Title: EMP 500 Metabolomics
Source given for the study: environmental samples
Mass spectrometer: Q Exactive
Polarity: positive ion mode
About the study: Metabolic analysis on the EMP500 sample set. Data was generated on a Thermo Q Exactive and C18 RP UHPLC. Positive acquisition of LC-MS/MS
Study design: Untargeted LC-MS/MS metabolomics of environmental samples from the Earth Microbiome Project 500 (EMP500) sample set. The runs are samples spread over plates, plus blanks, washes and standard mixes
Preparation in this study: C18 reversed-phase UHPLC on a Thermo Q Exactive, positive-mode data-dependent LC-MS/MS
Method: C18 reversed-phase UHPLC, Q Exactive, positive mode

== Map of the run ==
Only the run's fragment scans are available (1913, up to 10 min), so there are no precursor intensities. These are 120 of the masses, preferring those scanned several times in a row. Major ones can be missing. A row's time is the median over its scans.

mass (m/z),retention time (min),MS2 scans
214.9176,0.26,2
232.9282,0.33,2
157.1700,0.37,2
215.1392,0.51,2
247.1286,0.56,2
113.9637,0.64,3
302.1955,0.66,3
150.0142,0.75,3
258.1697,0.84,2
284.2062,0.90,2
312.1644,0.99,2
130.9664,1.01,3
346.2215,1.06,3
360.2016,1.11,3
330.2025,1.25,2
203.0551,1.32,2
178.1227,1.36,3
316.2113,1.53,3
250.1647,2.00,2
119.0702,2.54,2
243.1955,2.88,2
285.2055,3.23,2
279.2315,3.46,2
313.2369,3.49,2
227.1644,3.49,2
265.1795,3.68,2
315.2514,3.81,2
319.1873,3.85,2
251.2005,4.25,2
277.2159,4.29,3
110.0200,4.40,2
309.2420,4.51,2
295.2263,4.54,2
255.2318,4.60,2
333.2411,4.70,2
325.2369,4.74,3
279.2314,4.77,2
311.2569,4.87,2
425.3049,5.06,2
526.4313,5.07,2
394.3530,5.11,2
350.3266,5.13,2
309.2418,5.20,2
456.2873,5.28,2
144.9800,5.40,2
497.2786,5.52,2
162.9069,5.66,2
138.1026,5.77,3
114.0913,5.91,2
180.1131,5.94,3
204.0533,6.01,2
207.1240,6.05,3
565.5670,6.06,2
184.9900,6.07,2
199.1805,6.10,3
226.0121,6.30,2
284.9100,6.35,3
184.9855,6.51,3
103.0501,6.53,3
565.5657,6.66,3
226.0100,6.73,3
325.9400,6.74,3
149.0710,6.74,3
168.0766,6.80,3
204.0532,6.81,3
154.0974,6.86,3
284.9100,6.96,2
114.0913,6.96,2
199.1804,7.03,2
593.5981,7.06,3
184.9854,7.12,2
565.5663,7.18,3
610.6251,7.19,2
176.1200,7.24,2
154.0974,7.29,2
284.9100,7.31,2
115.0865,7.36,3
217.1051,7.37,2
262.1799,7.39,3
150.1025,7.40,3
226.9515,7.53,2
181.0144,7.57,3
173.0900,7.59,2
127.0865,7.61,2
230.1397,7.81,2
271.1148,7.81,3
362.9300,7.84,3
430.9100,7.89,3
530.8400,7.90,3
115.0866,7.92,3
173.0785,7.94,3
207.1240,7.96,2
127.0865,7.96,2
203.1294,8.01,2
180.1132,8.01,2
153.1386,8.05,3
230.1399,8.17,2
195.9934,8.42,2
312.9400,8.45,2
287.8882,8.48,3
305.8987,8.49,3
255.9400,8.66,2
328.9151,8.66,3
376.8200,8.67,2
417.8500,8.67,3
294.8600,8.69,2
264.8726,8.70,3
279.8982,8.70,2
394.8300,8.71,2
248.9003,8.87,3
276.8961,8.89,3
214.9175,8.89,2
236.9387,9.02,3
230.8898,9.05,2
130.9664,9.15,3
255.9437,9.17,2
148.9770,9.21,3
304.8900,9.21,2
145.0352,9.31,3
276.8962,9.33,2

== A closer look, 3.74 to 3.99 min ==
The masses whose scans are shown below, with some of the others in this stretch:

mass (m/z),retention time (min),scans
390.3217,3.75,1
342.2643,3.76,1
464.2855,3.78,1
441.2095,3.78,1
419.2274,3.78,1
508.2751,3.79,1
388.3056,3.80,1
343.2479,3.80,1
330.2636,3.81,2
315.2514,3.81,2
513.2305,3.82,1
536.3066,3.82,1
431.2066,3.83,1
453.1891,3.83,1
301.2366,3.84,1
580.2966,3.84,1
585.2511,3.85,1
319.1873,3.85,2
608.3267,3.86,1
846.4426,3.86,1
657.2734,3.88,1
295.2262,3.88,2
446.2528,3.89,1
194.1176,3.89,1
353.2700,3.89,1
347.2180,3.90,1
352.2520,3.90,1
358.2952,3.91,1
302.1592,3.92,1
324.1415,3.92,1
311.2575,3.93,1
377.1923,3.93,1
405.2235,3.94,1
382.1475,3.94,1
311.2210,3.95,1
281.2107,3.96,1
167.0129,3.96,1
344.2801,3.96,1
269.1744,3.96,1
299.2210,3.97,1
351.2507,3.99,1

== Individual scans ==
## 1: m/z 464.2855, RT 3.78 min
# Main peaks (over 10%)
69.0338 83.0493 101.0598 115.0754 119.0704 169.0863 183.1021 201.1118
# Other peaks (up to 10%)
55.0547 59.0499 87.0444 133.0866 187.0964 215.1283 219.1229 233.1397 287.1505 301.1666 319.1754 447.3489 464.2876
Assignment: [M+NH4]+ of C22H38O9; a weak lead is CCCCC(O)CC(=O)OC(CCC)CC(=O)OC(CC)CC(=O)OC(C)CC(=O)O or something close to it.
Assigned peaks:
55.0547 C4H7+
59.0499 C3H7O+
69.0338 C4H5O+
83.0493 C5H7O+
87.0444 C4H7O2+
101.0598 C5H9O2+
115.0754 C6H11O2+
119.0704 C5H11O3+
133.0866 C6H13O3+
169.0863 C9H13O3+
183.1021 C10H15O3+
187.0964 C9H15O4+
201.1118 C10H17O4+
215.1283 C11H19O4+
219.1229 C10H19O5+
233.1397 C11H21O5+
287.1505 C14H23O6+ (loss of C8H19NO3)
301.1666 C15H25O6+ (loss of C7H17NO3)
319.1754 C15H27O7+ (loss of C7H15NO2)
464.2876 C22H42NO9+ precursor

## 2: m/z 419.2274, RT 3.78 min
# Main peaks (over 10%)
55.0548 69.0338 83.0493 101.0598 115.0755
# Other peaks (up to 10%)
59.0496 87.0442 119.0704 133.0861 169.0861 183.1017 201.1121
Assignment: C20H35O9+; most likely C20H34O9 as [M+H]+. No structure assigned.
Assigned peaks:
55.0548 C4H7+
59.0496 C3H7O+
69.0338 C4H5O+
83.0493 C5H7O+
87.0442 C4H7O2+
101.0598 C5H9O2+
115.0755 C6H11O2+
119.0704 C5H11O3+
169.0861 C9H13O3+
183.1017 C10H15O3+
201.1121 C10H17O4+

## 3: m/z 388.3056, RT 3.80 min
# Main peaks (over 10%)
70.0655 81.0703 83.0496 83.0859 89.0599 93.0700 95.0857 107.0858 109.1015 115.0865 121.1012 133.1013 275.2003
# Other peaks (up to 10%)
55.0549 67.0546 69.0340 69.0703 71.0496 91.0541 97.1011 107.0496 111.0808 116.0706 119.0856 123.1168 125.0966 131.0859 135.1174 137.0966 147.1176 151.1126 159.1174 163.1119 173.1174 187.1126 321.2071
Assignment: Best ion formula, uncertain: C21H42NO5+.
Assigned peaks:
55.0549 C4H7+
67.0546 C5H7+
69.0340 C4H5O+
69.0703 C5H9+
71.0496 C4H7O+
81.0703 C6H9+
83.0496 C5H7O+
83.0859 C6H11+
91.0541 C7H7+
93.0700 C7H9+
95.0857 C7H11+
97.1011 C7H13+
107.0496 C7H7O+
107.0858 C8H11+
109.1015 C8H13+
111.0808 C7H11O+
119.0856 C9H11+
121.1012 C9H13+
123.1168 C9H15+
125.0966 C8H13O+
131.0859 C10H11+
133.1013 C10H13+
135.1174 C10H15+
137.0966 C9H13O+
147.1176 C11H15+
151.1126 C10H15O+
159.1174 C12H15+
163.1119 C11H15O+
173.1174 C9H17O3+
187.1126 C13H15O+
275.2003 C18H27O2+

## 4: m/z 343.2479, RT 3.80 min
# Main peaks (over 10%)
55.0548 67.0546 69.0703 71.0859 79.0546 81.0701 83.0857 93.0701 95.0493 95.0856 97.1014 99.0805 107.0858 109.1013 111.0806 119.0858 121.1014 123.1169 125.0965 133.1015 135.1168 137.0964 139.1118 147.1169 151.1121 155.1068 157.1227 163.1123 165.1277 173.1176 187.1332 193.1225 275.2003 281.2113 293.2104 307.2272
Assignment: Tentatively the lipid FA 18:2;O3 methyl ester (C19H34O5, [M+H]+).
Assigned peaks:
55.0548 C4H7+
67.0546 C5H7+
69.0703 C5H9+
71.0859 C5H11+
79.0546 C6H7+
81.0701 C6H9+
83.0857 C6H11+
93.0701 C7H9+
95.0493 C6H7O+
95.0856 C7H11+
97.1014 C7H13+
99.0805 C6H11O+
107.0858 C8H11+
109.1013 C8H13+
111.0806 C7H11O+
119.0858 C9H11+
121.1014 C9H13+
123.1169 C9H15+
125.0965 C8H13O+
133.1015 C10H13+
135.1168 C10H15+
137.0964 C9H13O+
139.1118 C9H15O+
147.1169 C11H15+
151.1121 C10H15O+ (loss of C9H20O4)
155.1068 C9H15O2+ (loss of C10H20O3)
157.1227 C9H17O2+ (loss of C10H18O3)
163.1123 C11H15O+
165.1277 C11H17O+ (loss of C8H18O4)
173.1176 C9H17O3+ (loss of C10H18O2)
187.1332 C10H19O3+ (loss of C9H16O2)
275.2003 C18H27O2+
281.2113 C17H29O3+ (loss of C2H6O2)
293.2104 C18H29O3+
307.2272 C19H31O3+ (loss of 2 H2O)

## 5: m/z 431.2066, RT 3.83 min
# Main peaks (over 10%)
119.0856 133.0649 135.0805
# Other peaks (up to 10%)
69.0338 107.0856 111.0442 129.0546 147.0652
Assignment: Best ion formula, uncertain: C24H31O7+.
Assigned peaks:
69.0338 C4H5O+
107.0856 C8H11+
119.0856 C9H11+
129.0546 C6H9O3+
133.0649 C9H9O+
135.0805 C9H11O+

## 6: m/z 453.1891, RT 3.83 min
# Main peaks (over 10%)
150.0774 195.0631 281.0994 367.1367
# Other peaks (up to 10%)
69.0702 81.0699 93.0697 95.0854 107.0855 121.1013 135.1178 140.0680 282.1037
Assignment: C24H30NaO7+; most likely C24H30O7 as [M+Na]+. No structure assigned. This scan alone may not settle the call.
Assigned peaks:
81.0699 C6H9+
93.0697 C7H9+
95.0854 C7H11+
107.0855 C8H11+
135.1178 C10H15+
195.0631 C8H12NaO4+
281.0994 C12H18NaO6+ (loss of C12H12O)

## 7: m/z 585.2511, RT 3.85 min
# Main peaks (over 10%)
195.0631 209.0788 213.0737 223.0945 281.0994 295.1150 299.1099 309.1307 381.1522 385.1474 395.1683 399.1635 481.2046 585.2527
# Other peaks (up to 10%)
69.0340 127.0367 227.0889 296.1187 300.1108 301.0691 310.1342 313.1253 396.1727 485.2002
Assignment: C26H42NaO13+; most likely C26H42O13 as [M+Na]+. No structure assigned. Class: Carboxylic acids and derivatives.
Assigned peaks:
69.0340 C4H5O+
127.0367 C4H8NaO3+
195.0631 C8H12NaO4+
209.0788 C9H14NaO4+
213.0737 C8H14NaO5+
223.0945 C10H16NaO4+
227.0889 C9H16NaO5+
281.0994 C12H18NaO6+
295.1150 C13H20NaO6+
299.1099 C12H20NaO7+
309.1307 C14H22NaO6+
313.1253 C13H22NaO7+
381.1522 C17H26NaO8+
385.1474 C16H26NaO9+
585.2527 C26H42NaO13+ precursor

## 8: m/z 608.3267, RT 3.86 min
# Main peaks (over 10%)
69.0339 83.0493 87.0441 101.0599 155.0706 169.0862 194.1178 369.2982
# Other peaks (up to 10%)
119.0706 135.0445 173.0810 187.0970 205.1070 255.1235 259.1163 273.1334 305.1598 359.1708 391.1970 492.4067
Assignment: Best ion formula, uncertain: C28H50NO13+.
Assigned peaks:
69.0339 C4H5O+
83.0493 C5H7O+
87.0441 C4H7O2+
101.0599 C5H9O2+
119.0706 C5H11O3+
135.0445 C8H7O2+
155.0706 C8H11O3+
169.0862 C9H13O3+
173.0810 C8H13O4+
187.0970 C9H15O4+
194.1178 C11H16NO2+
273.1334 C13H21O6+
305.1598 C14H25O7+
369.2982 C22H41O4+

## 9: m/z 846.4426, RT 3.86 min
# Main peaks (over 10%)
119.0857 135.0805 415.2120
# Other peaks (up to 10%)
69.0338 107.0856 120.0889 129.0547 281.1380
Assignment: Best ion formula, uncertain: C48H64NO12+. This ion alone may not settle the call.
Assigned peaks:
69.0338 C4H5O+
107.0856 C8H11+
119.0857 C9H11+
135.0805 C9H11O+
281.1380 C15H21O5+
415.2120 C24H31O6+

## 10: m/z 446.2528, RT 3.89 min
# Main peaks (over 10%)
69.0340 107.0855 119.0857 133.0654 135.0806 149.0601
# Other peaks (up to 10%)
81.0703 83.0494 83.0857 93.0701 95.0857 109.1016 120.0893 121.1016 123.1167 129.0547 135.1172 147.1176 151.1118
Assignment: C25H36NO6+; most likely C25H32O6 as [M+NH4]+. No structure assigned. This scan alone may not settle the call.
Possible structures for C25H32O6 [M+NH4]+ (probability):
Cc1ccc(C2OC(C(O)CO)C3OC(c4ccc(C)c(C)c4)OC(C)C3O2)cc1C 0.12
Cc1ccc(C2OC3COC(c4ccc(C(C)C)cc4)OC3C(C(O)CO)O2)cc1C 0.08
Cc1ccc(C2OCC3OC(c4ccc(C(C)C)cc4)OC(C(O)CO)C3O2)cc1C 0.05
none of these 0.75
Assigned peaks:
69.0340 C4H5O+
81.0703 C6H9+
83.0857 C6H11+
95.0857 C7H11+
107.0855 C8H11+
109.1016 C8H13+
119.0857 C9H11+
121.1016 C9H13+
129.0547 C6H9O3+
133.0654 C9H9O+
135.0806 C9H11O+
149.0601 C9H9O2+

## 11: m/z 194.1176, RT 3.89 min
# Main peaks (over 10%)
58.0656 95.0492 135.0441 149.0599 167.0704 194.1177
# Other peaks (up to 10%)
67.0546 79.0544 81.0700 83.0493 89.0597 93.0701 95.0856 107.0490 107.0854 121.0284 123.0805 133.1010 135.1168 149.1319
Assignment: C11H16NO2+; most likely C11H15NO2 as [M+H]+. No structure assigned.
Assigned peaks:
58.0656 C3H8N+ (loss of C8H8O2)
67.0546 C5H7+ (loss of C6H9NO2)
81.0700 C6H9+ (loss of C5H7NO2)
93.0701 C7H9+ (loss of C4H7NO2)
95.0492 C6H7O+ (loss of C5H9NO)
95.0856 C7H11+ (loss of C4H5NO2)
123.0805 C8H11O+ (loss of C3H5NO)
135.0441 C8H7O2+ (loss of C3H9N)
149.0599 C9H9O2+ (loss of C2H7N)
194.1177 C11H16NO2+ precursor

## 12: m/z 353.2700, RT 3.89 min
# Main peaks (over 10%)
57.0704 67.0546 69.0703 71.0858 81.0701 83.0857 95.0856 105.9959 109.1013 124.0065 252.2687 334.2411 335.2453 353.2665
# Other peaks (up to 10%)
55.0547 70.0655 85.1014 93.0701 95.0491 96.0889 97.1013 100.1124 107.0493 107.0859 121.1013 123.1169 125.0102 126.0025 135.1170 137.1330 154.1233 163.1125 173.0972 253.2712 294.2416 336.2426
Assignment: Small ions: 123.1169 C9H15+, 121.1013 C9H13+, 109.1013 C8H13+, 107.0493 C7H7O+, 97.1013 C7H13+, 95.0856 C7H11+, 83.0857 C6H11+, 81.0701 C6H9+, 71.0858 C5H11+, 70.0655 C4H8N+, 69.0703 C5H9+, 67.0546 C5H7+, 57.0704 C4H9+, 55.0547 C4H7+. Formula: undetermined. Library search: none.

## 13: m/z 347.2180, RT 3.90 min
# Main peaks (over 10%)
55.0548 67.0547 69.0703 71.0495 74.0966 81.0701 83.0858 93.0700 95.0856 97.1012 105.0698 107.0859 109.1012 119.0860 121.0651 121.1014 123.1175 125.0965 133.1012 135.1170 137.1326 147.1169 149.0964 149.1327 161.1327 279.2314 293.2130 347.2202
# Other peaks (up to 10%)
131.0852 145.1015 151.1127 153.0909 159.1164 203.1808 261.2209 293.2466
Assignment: C19H32NaO4+; most likely C19H32O4 as [M+Na]+. No structure assigned.
Assigned peaks:
55.0548 C4H7+
67.0547 C5H7+
69.0703 C5H9+
71.0495 C4H7O+
81.0701 C6H9+
83.0858 C6H11+
93.0700 C7H9+
95.0856 C7H11+
97.1012 C7H13+
105.0698 C8H9+
107.0859 C8H11+
109.1012 C8H13+
119.0860 C9H11+
121.0651 C8H9O+
121.1014 C9H13+
123.1175 C9H15+
125.0965 C8H13O+
131.0852 C10H11+
133.1012 C10H13+
135.1170 C10H15+
137.1326 C10H17+
145.1015 C11H13+
147.1169 C11H15+
149.0964 C10H13O+ (loss of C9H19NaO3)
149.1327 C11H17+ (loss of C8H15NaO4)
151.1127 C10H15O+ (loss of C9H17NaO3)
153.0909 C9H13O2+ (loss of C10H19NaO2)
159.1164 C12H15+
161.1327 C12H17+ (loss of C7H15NaO4)
203.1808 C15H23+ (loss of C4H9NaO4)
261.2209 C18H29O+ (loss of CH3NaO3)
279.2314 C18H31O2+ (loss of CHNaO2)
293.2130 C18H29O3+ (loss of CH3NaO)
347.2202 C19H32NaO4+ precursor

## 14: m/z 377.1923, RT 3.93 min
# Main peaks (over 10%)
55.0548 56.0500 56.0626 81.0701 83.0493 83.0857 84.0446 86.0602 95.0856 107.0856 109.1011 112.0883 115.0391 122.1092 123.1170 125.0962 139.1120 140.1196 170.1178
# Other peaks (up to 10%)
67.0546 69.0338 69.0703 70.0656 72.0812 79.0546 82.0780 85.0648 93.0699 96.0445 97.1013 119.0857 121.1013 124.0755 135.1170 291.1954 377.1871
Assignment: Best ion formula, uncertain: C19H30NaO6+. This scan alone may not settle the call.
Assigned peaks:
55.0548 C4H7+
67.0546 C5H7+
69.0338 C4H5O+
69.0703 C5H9+
79.0546 C6H7+
81.0701 C6H9+
83.0493 C5H7O+
83.0857 C6H11+
85.0648 C5H9O+
93.0699 C7H9+
95.0856 C7H11+
97.1013 C7H13+
107.0856 C8H11+
109.1011 C8H13+
115.0391 C5H7O3+
119.0857 C9H11+
121.1013 C9H13+
123.1170 C9H15+
125.0962 C8H13O+
135.1170 C10H15+
139.1120 C9H15O+
291.1954 C18H27O3+ (loss of CH3NaO3)

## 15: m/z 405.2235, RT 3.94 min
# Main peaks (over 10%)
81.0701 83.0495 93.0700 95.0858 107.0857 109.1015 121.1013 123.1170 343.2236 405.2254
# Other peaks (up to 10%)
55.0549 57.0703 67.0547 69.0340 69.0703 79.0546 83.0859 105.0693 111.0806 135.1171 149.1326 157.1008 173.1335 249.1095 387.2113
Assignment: Best ion formula, uncertain: C21H34NaO6+. This ion alone may not settle the call.
Assigned peaks:
55.0549 C4H7+
57.0703 C4H9+
67.0547 C5H7+
69.0340 C4H5O+
69.0703 C5H9+
79.0546 C6H7+
81.0701 C6H9+
83.0495 C5H7O+
83.0859 C6H11+
93.0700 C7H9+
95.0858 C7H11+
105.0693 C8H9+
107.0857 C8H11+
109.1015 C8H13+
111.0806 C7H11O+
121.1013 C9H13+
123.1170 C9H15+
135.1171 C10H15+
149.1326 C11H17+
157.1008 C12H13+
173.1335 C13H17+
249.1095 C12H18NaO4+ (loss of C9H16O2)
343.2236 C20H32NaO3+ (loss of CH2O3)
405.2254 C21H34NaO6+ precursor

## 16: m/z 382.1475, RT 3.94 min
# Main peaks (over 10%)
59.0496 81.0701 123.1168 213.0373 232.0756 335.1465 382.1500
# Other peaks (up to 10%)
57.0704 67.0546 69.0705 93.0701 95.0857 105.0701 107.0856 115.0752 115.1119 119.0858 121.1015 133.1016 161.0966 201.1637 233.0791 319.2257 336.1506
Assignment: Small ions: 123.1168 C9H15+, 107.0856 C8H11+, 81.0701 C6H9+, 59.0496 C3H7O+, 57.0704 C4H9+. Ranked ion formulas (unconfirmed): C22H24NO3S+ 0.19. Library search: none.

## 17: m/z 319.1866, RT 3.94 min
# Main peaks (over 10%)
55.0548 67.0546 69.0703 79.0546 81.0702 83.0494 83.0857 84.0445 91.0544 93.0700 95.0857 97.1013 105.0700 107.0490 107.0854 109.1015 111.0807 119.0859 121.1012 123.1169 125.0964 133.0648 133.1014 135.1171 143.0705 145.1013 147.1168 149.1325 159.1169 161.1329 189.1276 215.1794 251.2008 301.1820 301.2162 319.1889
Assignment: Best ion formula, uncertain: C17H28NaO4+.
Assigned peaks:
55.0548 C4H7+
67.0546 C5H7+
69.0703 C5H9+
79.0546 C6H7+
81.0702 C6H9+
83.0494 C5H7O+
83.0857 C6H11+
91.0544 C7H7+
93.0700 C7H9+
95.0857 C7H11+
97.1013 C7H13+
105.0700 C8H9+
107.0490 C7H7O+
107.0854 C8H11+
109.1015 C8H13+
111.0807 C7H11O+
119.0859 C9H11+
121.1012 C9H13+ (loss of C8H15NaO4)
123.1169 C9H15+ (loss of C8H13NaO4)
125.0964 C8H13O+ (loss of C9H15NaO3)
133.0648 C9H9O+
133.1014 C10H13+ (loss of C7H15NaO4)
135.1171 C10H15+ (loss of C7H13NaO4)
143.0705 C7H11O3+ (loss of C10H17NaO)
145.1013 C11H13+
147.1168 C11H15+ (loss of C6H13NaO4)
149.1325 C11H17+ (loss of C6H11NaO4)
159.1169 C12H15+
161.1329 C12H17+ (loss of C5H11NaO4)
189.1276 C13H17O+
215.1794 C16H23+
251.2008 C16H27O2+ (loss of CHNaO2)
319.1889 C17H28NaO4+ precursor

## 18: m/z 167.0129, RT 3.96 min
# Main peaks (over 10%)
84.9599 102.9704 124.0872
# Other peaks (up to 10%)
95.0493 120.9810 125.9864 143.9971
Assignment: Likely inorganic or metal-containing ion.

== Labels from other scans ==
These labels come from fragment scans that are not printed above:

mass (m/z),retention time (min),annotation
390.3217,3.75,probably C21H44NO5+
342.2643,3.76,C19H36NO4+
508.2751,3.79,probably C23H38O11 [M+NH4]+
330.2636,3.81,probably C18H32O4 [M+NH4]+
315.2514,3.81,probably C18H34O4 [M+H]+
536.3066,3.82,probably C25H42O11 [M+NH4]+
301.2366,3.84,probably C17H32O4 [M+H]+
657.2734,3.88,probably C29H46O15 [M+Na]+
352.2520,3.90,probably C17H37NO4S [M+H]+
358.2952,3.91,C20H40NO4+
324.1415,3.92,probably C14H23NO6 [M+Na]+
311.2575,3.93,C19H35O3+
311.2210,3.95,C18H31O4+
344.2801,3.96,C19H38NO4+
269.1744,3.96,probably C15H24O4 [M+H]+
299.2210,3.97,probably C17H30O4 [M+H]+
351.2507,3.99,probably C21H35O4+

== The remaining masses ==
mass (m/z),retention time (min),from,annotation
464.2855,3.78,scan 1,"tentatively CCCCC(O)CC(=O)OC(CCC)CC(=O)OC(CC)CC(=O)OC(C)CC(=O)O or an isomer, C22H38O9 [M+NH4]+"
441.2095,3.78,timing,probably [M+Na]+ of the molecule that gives 419.2274 (C20H34O9)
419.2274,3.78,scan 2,probably C20H34O9 [M+H]+
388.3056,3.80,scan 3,tentatively C21H42NO5+
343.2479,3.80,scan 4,"tentatively FA 18:2;O3 methyl ester, C19H34O5 [M+H]+"
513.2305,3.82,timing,probably [M+Na]+ of the molecule that gives 508.2751 (C23H38O11)
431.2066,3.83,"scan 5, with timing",probably [M+H]+ of the molecule that gives 453.1891 (C24H30O7)
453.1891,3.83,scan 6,probably C24H30O7 [M+Na]+
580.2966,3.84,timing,probably [M+NH4]+ of the molecule that gives 585.2511 (C26H42O13)
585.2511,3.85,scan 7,probably C26H42O13 [M+Na]+
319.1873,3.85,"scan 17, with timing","tentatively C17H28NaO4+, though it may just be [M+NH4]+ of the molecule that gives 324.1415 (C14H23NO6)"
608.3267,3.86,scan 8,tentatively C28H50NO13+
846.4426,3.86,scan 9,tentatively C48H64NO12+
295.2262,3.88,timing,probably [M+H-H2O]+ of the molecule that gives 330.2636 (C18H32O4)
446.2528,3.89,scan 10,probably C25H32O6 [M+NH4]+
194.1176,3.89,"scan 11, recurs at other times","probably C11H15NO2 [M+H]+ (perhaps background, or a peak's tail)"
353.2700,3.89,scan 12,no label
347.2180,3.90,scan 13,probably C19H32O4 [M+Na]+
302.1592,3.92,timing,probably [M+H]+ of the molecule that gives 324.1415 (C14H23NO6)
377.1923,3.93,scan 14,tentatively C19H30NaO6+
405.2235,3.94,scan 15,tentatively C21H34NaO6+
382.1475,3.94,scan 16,no label
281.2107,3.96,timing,probably [M+H-H2O]+ of the molecule that gives 299.2210 (C17H30O4)
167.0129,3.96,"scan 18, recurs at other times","probably an inorganic or metal-containing ion (perhaps background, or a peak's tail)"

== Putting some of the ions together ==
- At 3.78 min, 2 masses probably come from one molecule, C20H34O9: 419.2274 [M+H]+ and 441.2095 [M+Na]+.
- At 3.79 min, 2 masses probably come from one molecule, C23H38O11: 508.2751 [M+NH4]+ and 513.2305 [M+Na]+.
- At 3.81 min, 2 masses probably come from one molecule, C18H32O4: 330.2636 [M+NH4]+ and 295.2262 [M+H-H2O]+.
- At 3.83 min, 2 masses probably come from one molecule, C24H30O7: 453.1891 [M+Na]+ and 431.2066 [M+H]+.
- At 3.85 min, 2 masses probably come from one molecule, C26H42O13: 585.2511 [M+Na]+ and 580.2966 [M+NH4]+.
- At 3.92 min, 2 masses probably come from one molecule, C14H23NO6: 324.1415 [M+Na]+ and 302.1592 [M+H]+.
- At 3.97 min, 2 masses probably come from one molecule, C17H30O4: 299.2210 [M+H]+ and 281.2107 [M+H-H2O]+.